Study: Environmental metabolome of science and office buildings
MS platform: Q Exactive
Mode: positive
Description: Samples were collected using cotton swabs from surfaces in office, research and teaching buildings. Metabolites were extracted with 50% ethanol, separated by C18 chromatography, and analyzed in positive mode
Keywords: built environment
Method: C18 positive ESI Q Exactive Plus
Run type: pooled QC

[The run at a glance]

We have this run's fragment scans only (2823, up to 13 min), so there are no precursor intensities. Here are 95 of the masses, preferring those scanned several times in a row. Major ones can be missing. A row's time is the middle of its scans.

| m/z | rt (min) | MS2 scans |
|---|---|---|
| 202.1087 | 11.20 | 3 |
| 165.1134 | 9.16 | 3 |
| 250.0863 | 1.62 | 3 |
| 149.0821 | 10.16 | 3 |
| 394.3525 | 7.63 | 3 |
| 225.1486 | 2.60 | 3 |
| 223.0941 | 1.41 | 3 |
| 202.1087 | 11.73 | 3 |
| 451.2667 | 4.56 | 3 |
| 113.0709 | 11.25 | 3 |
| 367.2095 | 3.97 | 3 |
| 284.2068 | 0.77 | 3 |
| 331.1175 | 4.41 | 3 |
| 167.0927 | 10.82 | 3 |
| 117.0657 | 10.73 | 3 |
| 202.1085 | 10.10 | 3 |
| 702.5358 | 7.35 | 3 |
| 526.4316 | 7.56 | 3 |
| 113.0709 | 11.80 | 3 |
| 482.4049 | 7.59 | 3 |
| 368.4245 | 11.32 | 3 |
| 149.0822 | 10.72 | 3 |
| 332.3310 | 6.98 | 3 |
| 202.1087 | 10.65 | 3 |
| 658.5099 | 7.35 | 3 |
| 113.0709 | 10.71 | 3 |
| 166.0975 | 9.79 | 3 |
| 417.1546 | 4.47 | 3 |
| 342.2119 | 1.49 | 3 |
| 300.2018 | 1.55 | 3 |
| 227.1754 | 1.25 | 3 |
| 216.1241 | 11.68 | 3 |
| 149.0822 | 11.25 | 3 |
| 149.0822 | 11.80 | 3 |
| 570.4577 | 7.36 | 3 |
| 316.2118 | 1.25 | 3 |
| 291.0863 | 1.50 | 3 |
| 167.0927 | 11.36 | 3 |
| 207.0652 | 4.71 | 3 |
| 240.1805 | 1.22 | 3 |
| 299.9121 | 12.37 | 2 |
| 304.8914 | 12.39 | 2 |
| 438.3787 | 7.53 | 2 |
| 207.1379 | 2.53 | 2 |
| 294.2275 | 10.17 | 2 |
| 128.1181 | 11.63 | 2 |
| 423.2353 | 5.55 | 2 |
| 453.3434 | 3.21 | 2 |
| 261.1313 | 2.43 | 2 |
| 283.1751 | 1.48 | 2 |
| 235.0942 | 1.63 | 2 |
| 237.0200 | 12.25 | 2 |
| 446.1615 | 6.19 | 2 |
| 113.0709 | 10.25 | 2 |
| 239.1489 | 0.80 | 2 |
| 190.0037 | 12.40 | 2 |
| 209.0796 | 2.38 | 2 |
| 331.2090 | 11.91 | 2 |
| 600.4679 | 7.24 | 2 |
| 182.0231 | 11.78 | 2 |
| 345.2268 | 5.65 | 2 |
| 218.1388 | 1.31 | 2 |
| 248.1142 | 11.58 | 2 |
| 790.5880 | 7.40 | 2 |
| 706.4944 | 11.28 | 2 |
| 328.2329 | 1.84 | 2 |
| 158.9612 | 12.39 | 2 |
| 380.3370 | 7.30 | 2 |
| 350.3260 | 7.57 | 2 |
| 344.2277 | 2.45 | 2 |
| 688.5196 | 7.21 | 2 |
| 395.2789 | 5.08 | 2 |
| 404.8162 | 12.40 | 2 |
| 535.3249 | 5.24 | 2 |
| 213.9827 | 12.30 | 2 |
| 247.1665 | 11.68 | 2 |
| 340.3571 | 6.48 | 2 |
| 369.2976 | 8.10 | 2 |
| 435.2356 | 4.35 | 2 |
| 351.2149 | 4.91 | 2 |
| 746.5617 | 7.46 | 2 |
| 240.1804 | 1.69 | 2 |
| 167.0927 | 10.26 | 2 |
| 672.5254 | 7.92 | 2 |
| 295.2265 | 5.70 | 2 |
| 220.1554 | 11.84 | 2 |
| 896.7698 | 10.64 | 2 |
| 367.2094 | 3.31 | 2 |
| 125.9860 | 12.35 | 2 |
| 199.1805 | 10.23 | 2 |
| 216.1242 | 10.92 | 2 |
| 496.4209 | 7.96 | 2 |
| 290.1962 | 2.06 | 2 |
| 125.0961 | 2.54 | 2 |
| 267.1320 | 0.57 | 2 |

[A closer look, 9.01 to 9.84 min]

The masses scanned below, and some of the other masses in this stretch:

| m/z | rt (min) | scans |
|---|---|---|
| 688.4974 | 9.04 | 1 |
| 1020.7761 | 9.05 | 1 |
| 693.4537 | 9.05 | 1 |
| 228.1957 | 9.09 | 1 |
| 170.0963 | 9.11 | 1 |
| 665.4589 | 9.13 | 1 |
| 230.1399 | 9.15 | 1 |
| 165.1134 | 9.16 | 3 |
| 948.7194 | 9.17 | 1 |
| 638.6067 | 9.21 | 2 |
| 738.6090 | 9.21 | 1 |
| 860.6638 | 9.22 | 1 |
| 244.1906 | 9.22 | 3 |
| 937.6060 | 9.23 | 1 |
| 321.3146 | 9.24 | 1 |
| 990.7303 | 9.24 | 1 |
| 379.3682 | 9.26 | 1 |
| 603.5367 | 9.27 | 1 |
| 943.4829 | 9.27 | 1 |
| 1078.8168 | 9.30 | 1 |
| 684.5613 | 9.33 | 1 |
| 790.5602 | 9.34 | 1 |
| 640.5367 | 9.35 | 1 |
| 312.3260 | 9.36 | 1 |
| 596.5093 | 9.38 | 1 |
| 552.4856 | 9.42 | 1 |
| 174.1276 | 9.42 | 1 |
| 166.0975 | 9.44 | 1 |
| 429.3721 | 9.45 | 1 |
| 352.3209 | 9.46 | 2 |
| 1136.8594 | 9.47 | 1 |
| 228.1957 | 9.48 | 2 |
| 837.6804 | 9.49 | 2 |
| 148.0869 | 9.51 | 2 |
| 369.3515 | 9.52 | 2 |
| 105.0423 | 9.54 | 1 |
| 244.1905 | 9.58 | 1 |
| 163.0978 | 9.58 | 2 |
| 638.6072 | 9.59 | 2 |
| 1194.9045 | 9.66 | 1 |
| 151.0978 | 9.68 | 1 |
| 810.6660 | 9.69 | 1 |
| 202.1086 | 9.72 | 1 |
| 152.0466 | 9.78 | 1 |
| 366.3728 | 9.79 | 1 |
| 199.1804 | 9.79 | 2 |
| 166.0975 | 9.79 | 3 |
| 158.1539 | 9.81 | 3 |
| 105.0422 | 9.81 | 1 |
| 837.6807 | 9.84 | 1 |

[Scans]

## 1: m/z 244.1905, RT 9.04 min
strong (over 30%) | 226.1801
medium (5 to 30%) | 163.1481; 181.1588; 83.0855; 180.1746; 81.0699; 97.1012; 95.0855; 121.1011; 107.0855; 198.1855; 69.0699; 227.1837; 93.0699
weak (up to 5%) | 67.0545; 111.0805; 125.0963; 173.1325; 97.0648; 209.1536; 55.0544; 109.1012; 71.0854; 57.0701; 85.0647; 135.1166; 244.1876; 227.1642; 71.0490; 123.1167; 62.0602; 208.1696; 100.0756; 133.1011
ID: Likely formula C13H25NO3 ([M+H]+, ion C13H26NO3+). Likely class: Fatty Acyls.
Possible structures for C13H25NO3 [M+H]+ (probability):
13-amino-13-oxotridecanoic acid, NC(=O)CCCCCCCCCCCC(=O)O (in silico): 21%
not listed: 79%
Peaks:
67.0545: C5H7+
69.0699: C5H9+
81.0699: C6H9+
83.0855: C6H11+
93.0699: C7H9+
95.0855: C7H11+
97.0648: C6H9O+
97.1012: C7H13+
107.0855: C8H11+
111.0805: C7H11O+
121.1011: C9H13+
125.0963: C8H13O+
163.1481: C12H19+
173.1325: C13H17+
180.1746: C12H22N+
181.1588: C12H21O+
198.1855: C12H24NO+
226.1801: C13H24NO2+

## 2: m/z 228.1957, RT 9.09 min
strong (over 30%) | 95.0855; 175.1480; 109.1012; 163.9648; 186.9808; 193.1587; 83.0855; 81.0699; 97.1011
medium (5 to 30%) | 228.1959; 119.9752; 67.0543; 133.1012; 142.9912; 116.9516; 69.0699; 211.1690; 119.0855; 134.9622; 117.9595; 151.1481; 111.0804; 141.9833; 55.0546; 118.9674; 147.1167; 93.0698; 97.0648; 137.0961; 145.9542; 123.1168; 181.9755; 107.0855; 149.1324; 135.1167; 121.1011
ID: Composition C13H26NO2+; not identified further.
Peaks:
55.0546: C4H7+
67.0543: C5H7+
69.0699: C5H9+
81.0699: C6H9+
83.0855: C6H11+
93.0698: C7H9+
95.0855: C7H11+
97.0648: C6H9O+
97.1011: C7H13+
107.0855: C8H11+
109.1012: C8H13+
111.0804: C7H11O+
119.0855: C9H11+
121.1011: C9H13+
123.1168: C9H15+
133.1012: C10H13+
135.1167: C10H15+
147.1167: C11H15+
149.1324: C11H17+
151.1481: C11H19+
175.1480: C13H19+
193.1587: C13H21O+
211.1690: C13H23O2+
228.1959: precursor

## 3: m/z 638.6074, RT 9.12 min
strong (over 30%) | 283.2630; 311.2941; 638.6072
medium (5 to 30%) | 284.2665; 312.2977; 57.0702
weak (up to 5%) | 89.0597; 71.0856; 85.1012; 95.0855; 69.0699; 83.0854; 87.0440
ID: Composition C40H80NO4+; not identified further.
Peaks:
57.0702: C4H9+
71.0856: C5H11+
283.2630: C18H35O2+
311.2941: C20H39O2+
638.6072: precursor

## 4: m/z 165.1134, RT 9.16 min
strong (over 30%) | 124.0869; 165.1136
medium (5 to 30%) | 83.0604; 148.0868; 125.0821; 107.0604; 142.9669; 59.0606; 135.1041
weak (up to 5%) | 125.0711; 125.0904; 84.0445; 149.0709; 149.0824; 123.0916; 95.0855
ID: Composition C8H13N4+; not identified further.
Peaks:
59.0606: C2H7N2+
83.0604: C4H7N2+
107.0604: C6H7N2+
124.0869: C6H10N3+
125.0821: C5H9N4+
148.0868: C8H10N3+
165.1136: precursor

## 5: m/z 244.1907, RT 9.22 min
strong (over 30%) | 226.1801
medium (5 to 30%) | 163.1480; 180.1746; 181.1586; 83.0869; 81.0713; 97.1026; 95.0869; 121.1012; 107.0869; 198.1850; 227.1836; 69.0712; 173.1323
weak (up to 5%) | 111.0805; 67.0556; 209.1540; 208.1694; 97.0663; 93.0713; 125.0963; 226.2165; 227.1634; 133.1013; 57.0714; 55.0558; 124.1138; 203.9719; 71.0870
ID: Likely formula C13H25NO3 ([M+H]+, ion C13H26NO3+). Likely class: Fatty Acyls.
Possible structures for C13H25NO3 [M+H]+ (probability):
13-amino-13-oxotridecanoic acid, NC(=O)CCCCCCCCCCCC(=O)O (in silico): 21%
not listed: 79%
Peaks:
111.0805: C7H11O+
121.1012: C9H13+
163.1480: C12H19+
173.1323: C13H17+
180.1746: C12H22N+
181.1586: C12H21O+
198.1850: C12H24NO+
226.1801: C13H24NO2+

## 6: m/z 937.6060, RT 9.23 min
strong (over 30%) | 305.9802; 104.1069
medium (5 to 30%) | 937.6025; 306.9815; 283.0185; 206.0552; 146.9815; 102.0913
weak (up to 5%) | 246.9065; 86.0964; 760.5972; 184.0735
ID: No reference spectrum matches. Formula: undetermined. Small ions: 104.1069 C5H14NO+, 102.0913 C5H12NO+. Possible markers: 104.1069 (choline).

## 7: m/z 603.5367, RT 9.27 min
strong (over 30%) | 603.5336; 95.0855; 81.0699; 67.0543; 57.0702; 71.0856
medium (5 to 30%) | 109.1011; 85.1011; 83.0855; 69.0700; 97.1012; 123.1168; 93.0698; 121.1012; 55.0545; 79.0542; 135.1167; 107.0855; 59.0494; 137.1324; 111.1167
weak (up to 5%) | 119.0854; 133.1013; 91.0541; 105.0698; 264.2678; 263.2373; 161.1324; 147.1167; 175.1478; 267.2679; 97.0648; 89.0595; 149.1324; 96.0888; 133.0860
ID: Likely formula C39H72O5 ([M+H-H2O]+, ion C39H71O4+). Likely class: Glycerolipids.
Peaks:
55.0545: C4H7+
57.0702: C4H9+
59.0494: C3H7O+
67.0543: C5H7+
69.0700: C5H9+
71.0856: C5H11+
79.0542: C6H7+
81.0699: C6H9+
83.0855: C6H11+
85.1011: C6H13+
91.0541: C7H7+
93.0698: C7H9+
95.0855: C7H11+
97.0648: C6H9O+
97.1012: C7H13+
105.0698: C8H9+
107.0855: C8H11+
109.1011: C8H13+
111.1167: C8H15+
119.0854: C9H11+
121.1012: C9H13+
123.1168: C9H15+
133.1013: C10H13+
135.1167: C10H15+
137.1324: C10H17+
147.1167: C11H15+
149.1324: C11H17+
161.1324: C12H17+
175.1478: C13H19+
263.2373: C18H31O+
267.2679: C18H35O+
603.5336: precursor

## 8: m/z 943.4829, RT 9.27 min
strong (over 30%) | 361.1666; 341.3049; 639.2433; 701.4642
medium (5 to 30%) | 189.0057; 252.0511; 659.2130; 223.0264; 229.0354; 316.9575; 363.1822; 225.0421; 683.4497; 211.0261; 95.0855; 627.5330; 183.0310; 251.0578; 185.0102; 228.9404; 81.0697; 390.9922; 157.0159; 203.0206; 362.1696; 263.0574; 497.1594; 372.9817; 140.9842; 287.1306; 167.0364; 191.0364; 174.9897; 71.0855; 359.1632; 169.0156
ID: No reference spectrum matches. Formula: undetermined. Small ions: 95.0855 C7H11+, 81.0697 C6H9+, 71.0855 C5H11+.

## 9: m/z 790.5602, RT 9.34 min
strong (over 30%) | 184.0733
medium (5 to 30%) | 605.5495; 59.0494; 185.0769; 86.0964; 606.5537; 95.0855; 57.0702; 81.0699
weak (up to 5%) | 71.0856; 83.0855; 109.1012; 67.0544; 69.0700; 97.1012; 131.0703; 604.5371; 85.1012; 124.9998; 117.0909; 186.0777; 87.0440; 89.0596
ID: Likely formula C42H80NO10P ([M+H]+, ion C42H81NO10P+). Likely class: Glycerophospholipids.
Peaks:
57.0702: C4H9+
59.0494: C3H7O+
71.0856: C5H11+
81.0699: C6H9+
83.0855: C6H11+
86.0964: C5H12N+
95.0855: C7H11+
184.0733: C5H15NO4P+
605.5495: C39H73O4+

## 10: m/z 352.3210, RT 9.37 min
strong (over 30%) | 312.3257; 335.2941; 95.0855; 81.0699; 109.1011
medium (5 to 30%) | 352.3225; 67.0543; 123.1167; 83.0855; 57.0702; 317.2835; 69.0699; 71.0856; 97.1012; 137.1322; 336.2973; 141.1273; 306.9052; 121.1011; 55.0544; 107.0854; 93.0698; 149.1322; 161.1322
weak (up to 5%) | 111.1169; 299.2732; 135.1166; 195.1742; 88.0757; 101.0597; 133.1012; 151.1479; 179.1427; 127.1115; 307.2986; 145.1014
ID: Composition C22H42NO2+; not identified further.
Peaks:
55.0544: C4H7+
57.0702: C4H9+
67.0543: C5H7+
69.0699: C5H9+
71.0856: C5H11+
81.0699: C6H9+
83.0855: C6H11+
93.0698: C7H9+
95.0855: C7H11+
97.1012: C7H13+
101.0597: C5H9O2+
107.0854: C8H11+
109.1011: C8H13+
111.1169: C8H15+
121.1011: C9H13+
123.1167: C9H15+
135.1166: C10H15+
137.1322: C10H17+
141.1273: C9H17O+
149.1322: C11H17+
161.1322: C12H17+
195.1742: C13H23O+
299.2732: C22H35+
317.2835: C22H37O+
335.2941: C22H39O2+
352.3225: precursor

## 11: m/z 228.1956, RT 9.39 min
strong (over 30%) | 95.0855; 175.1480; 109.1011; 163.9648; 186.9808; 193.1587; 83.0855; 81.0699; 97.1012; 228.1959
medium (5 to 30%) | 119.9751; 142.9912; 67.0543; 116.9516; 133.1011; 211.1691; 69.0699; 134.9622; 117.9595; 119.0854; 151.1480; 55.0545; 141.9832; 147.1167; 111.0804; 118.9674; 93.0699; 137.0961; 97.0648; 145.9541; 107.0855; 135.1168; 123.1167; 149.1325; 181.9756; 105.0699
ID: Composition C13H26NO2+; not identified further.
Peaks:
55.0545: C4H7+
67.0543: C5H7+
69.0699: C5H9+
81.0699: C6H9+
83.0855: C6H11+
93.0699: C7H9+
95.0855: C7H11+
97.0648: C6H9O+
97.1012: C7H13+
105.0699: C8H9+
107.0855: C8H11+
109.1011: C8H13+
111.0804: C7H11O+
119.0854: C9H11+
123.1167: C9H15+
133.1011: C10H13+
135.1168: C10H15+
147.1167: C11H15+
149.1325: C11H17+
151.1480: C11H19+
175.1480: C13H19+
193.1587: C13H21O+
211.1691: C13H23O2+
228.1959: precursor

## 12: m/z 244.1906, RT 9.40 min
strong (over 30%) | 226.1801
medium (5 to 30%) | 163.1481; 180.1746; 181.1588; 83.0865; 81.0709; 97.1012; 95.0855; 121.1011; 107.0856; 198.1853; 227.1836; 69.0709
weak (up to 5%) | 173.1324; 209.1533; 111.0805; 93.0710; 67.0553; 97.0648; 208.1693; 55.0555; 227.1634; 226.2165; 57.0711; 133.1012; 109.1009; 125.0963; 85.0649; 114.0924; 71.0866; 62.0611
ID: Likely formula C13H25NO3 ([M+H]+, ion C13H26NO3+). Likely class: Fatty Acyls.
Possible structures for C13H25NO3 [M+H]+ (probability):
13-amino-13-oxotridecanoic acid, NC(=O)CCCCCCCCCCCC(=O)O (in silico): 21%
not listed: 79%
Peaks:
95.0855: C7H11+
97.1012: C7H13+
107.0856: C8H11+
111.0805: C7H11O+
121.1011: C9H13+
163.1481: C12H19+
173.1324: C13H17+
180.1746: C12H22N+
181.1588: C12H21O+
198.1853: C12H24NO+
209.1533: C13H21O2+
226.1801: C13H24NO2+

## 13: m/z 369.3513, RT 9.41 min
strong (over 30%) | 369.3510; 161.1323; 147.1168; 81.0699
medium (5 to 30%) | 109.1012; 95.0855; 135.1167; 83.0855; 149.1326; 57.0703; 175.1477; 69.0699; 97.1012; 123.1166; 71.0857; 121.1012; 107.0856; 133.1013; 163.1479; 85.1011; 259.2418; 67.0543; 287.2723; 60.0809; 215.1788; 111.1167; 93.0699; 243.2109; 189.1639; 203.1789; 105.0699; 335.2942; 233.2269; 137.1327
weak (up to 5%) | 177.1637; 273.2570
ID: Composition C27H45+; not identified further. Likely class: Steroids and steroid derivatives.
Peaks:
57.0703: C4H9+
67.0543: C5H7+
69.0699: C5H9+
71.0857: C5H11+
81.0699: C6H9+
83.0855: C6H11+
85.1011: C6H13+
93.0699: C7H9+
95.0855: C7H11+
97.1012: C7H13+
105.0699: C8H9+
107.0856: C8H11+
109.1012: C8H13+
111.1167: C8H15+
121.1012: C9H13+
123.1166: C9H15+
133.1013: C10H13+
135.1167: C10H15+
137.1327: C10H17+
147.1168: C11H15+
149.1326: C11H17+
161.1323: C12H17+
163.1479: C12H19+
175.1477: C13H19+
177.1637: C13H21+
189.1639: C14H21+
203.1789: C15H23+
215.1788: C16H23+
233.2269: C17H29+
243.2109: C18H27+
259.2418: C19H31+
273.2570: C20H33+
287.2723: C21H35+
369.3510: precursor

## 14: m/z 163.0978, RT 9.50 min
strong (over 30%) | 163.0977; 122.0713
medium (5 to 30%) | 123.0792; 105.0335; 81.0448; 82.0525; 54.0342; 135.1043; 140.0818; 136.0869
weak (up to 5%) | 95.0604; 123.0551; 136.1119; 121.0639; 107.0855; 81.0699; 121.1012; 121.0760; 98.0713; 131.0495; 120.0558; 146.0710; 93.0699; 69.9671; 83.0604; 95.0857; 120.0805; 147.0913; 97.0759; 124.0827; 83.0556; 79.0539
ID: Composition C8H11N4+; not identified further.
Peaks:
54.0342: C3H4N+
81.0448: C4H5N2+
81.0699: C6H9+
95.0604: C5H7N2+
98.0713: C4H8N3+
120.0558: C6H6N3+
121.0760: C7H9N2+
122.0713: C6H8N3+
123.0792: C6H9N3+•
136.0869: C7H10N3+
146.0710: C8H8N3+
163.0977: precursor

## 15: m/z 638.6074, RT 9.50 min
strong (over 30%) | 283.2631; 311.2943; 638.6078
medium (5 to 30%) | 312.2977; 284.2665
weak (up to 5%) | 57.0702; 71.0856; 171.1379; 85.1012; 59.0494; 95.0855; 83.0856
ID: Composition C40H80NO4+; not identified further.
Peaks:
57.0702: C4H9+
71.0856: C5H11+
283.2631: C18H35O2+
311.2943: C20H39O2+
638.6078: precursor

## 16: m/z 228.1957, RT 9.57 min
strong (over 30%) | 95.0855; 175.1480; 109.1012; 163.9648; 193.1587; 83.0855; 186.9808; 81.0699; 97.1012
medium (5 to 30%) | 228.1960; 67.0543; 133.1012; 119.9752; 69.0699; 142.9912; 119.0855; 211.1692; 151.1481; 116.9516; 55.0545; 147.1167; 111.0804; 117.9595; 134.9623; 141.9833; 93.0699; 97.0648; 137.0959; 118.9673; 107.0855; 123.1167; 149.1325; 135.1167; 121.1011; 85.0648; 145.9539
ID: Composition C13H26NO2+; not identified further.
Peaks:
55.0545: C4H7+
67.0543: C5H7+
69.0699: C5H9+
81.0699: C6H9+
83.0855: C6H11+
85.0648: C5H9O+
93.0699: C7H9+
95.0855: C7H11+
97.0648: C6H9O+
97.1012: C7H13+
107.0855: C8H11+
109.1012: C8H13+
111.0804: C7H11O+
119.0855: C9H11+
121.1011: C9H13+
123.1167: C9H15+
133.1012: C10H13+
135.1167: C10H15+
147.1167: C11H15+
149.1325: C11H17+
151.1481: C11H19+
175.1480: C13H19+
193.1587: C13H21O+
211.1692: C13H23O2+
228.1960: precursor

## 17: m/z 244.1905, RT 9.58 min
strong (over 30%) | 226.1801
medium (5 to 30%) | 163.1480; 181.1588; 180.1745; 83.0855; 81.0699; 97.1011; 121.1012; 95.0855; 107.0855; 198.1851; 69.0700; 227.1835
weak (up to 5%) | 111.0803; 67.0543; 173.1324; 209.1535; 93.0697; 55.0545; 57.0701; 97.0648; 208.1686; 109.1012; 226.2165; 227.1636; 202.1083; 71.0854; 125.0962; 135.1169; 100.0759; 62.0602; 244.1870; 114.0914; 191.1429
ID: Likely formula C13H25NO3 ([M+H]+, ion C13H26NO3+). Likely class: Fatty Acyls.
Possible structures for C13H25NO3 [M+H]+ (probability):
13-amino-13-oxotridecanoic acid, NC(=O)CCCCCCCCCCCC(=O)O (in silico): 21%
not listed: 79%
Peaks:
55.0545: C4H7+
67.0543: C5H7+
69.0700: C5H9+
81.0699: C6H9+
83.0855: C6H11+
93.0697: C7H9+
95.0855: C7H11+
97.1011: C7H13+
107.0855: C8H11+
111.0803: C7H11O+
121.1012: C9H13+
163.1480: C12H19+
173.1324: C13H17+
180.1745: C12H22N+
181.1588: C12H21O+
198.1851: C12H24NO+
209.1535: C13H21O2+
226.1801: C13H24NO2+

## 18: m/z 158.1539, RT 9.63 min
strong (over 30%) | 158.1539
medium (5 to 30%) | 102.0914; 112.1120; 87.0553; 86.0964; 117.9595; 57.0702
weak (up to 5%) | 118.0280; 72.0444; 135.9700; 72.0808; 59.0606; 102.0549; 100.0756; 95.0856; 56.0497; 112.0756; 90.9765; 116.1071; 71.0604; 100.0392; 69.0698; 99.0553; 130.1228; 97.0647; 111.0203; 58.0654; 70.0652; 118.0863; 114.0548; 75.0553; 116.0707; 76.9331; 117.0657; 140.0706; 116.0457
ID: Likely formula C9H19NO ([M+H]+, ion C9H20NO+).
Peaks:
56.0497: C3H6N+
57.0702: C4H9+
58.0654: C3H8N+
69.0698: C5H9+
70.0652: C4H8N+
72.0444: C3H6NO+
72.0808: C4H10N+
86.0964: C5H12N+
95.0856: C7H11+
100.0756: C5H10NO+
102.0914: C5H12NO+
112.1120: C7H14N+
116.1071: C6H14NO+
130.1228: C7H16NO+
158.1539: precursor

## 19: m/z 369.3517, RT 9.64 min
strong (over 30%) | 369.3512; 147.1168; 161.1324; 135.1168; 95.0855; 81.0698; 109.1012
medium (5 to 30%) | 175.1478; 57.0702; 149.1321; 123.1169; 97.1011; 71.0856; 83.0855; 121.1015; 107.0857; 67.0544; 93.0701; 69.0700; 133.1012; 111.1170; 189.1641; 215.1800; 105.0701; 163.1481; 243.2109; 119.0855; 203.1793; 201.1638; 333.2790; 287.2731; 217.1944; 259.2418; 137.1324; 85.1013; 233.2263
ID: Composition C27H45+; not identified further. Likely class: Steroids and steroid derivatives.
Peaks:
57.0702: C4H9+
67.0544: C5H7+
69.0700: C5H9+
71.0856: C5H11+
81.0698: C6H9+
83.0855: C6H11+
85.1013: C6H13+
93.0701: C7H9+
95.0855: C7H11+
97.1011: C7H13+
105.0701: C8H9+
107.0857: C8H11+
109.1012: C8H13+
111.1170: C8H15+
119.0855: C9H11+
121.1015: C9H13+
123.1169: C9H15+
133.1012: C10H13+
135.1168: C10H15+
137.1324: C10H17+
147.1168: C11H15+
149.1321: C11H17+
161.1324: C12H17+
163.1481: C12H19+
175.1478: C13H19+
189.1641: C14H21+
201.1638: C15H21+
203.1793: C15H23+
215.1800: C16H23+
217.1944: C16H25+
233.2263: C17H29+
243.2109: C18H27+
259.2418: C19H31+
287.2731: C21H35+
369.3512: precursor

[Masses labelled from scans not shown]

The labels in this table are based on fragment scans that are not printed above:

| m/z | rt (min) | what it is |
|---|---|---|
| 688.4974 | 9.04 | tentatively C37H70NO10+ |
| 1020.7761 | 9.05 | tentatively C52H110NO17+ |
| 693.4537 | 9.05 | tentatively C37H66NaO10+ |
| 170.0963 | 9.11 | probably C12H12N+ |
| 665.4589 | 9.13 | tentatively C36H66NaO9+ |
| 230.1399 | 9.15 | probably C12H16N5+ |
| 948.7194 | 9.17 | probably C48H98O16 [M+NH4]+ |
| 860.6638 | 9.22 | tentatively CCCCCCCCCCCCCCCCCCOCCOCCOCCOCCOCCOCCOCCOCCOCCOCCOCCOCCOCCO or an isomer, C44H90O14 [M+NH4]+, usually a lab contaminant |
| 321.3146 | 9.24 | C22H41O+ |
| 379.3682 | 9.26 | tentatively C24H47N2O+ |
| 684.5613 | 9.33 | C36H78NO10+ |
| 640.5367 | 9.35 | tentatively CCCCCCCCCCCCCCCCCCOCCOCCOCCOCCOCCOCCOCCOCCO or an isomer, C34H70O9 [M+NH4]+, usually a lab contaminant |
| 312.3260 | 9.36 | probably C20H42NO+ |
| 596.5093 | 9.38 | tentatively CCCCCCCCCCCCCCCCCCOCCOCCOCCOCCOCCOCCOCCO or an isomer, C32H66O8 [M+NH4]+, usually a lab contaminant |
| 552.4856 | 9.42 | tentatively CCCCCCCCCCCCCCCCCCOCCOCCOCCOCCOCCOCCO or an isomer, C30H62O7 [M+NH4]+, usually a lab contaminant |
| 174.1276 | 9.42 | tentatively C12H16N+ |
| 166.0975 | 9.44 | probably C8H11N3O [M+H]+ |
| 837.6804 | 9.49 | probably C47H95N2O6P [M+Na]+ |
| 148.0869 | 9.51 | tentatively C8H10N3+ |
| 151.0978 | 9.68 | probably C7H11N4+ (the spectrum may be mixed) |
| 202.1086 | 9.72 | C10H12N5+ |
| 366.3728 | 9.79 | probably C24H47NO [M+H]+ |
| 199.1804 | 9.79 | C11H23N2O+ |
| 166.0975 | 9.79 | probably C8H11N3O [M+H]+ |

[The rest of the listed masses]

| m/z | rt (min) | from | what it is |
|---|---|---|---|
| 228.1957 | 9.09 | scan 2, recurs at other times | C13H26NO2+ (perhaps background, or a peak's tail) |
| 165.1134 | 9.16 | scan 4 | C8H13N4+ |
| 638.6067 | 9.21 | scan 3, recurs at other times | C40H80NO4+ (perhaps background, or a peak's tail) |
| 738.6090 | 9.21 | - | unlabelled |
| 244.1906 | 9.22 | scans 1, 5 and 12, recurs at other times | probably C13H25NO3 [M+H]+ (perhaps background, or a peak's tail) |
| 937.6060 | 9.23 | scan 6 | unlabelled |
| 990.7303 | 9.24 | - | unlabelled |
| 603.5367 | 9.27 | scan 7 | probably C39H72O5 [M+H-H2O]+ |
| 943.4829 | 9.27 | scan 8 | unlabelled |
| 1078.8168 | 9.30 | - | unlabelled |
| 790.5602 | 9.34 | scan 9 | probably C42H80NO10P [M+H]+ |
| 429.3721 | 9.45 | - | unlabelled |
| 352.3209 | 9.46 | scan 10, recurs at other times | C22H42NO2+ (perhaps background, or a peak's tail) |
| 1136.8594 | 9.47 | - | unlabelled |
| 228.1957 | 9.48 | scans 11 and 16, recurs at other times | C13H26NO2+ (perhaps background, or a peak's tail) |
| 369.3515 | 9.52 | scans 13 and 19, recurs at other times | C27H45+ (perhaps background, or a peak's tail) |
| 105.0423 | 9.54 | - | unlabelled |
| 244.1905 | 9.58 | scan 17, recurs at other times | probably C13H25NO3 [M+H]+ (perhaps background, or a peak's tail) |
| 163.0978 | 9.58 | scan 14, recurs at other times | C8H11N4+ (perhaps background, or a peak's tail) |
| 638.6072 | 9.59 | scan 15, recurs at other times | C40H80NO4+ (perhaps background, or a peak's tail) |
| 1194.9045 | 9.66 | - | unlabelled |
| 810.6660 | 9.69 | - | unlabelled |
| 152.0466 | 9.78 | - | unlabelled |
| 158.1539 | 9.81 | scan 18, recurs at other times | probably C9H19NO [M+H]+ (perhaps background, or a peak's tail) |
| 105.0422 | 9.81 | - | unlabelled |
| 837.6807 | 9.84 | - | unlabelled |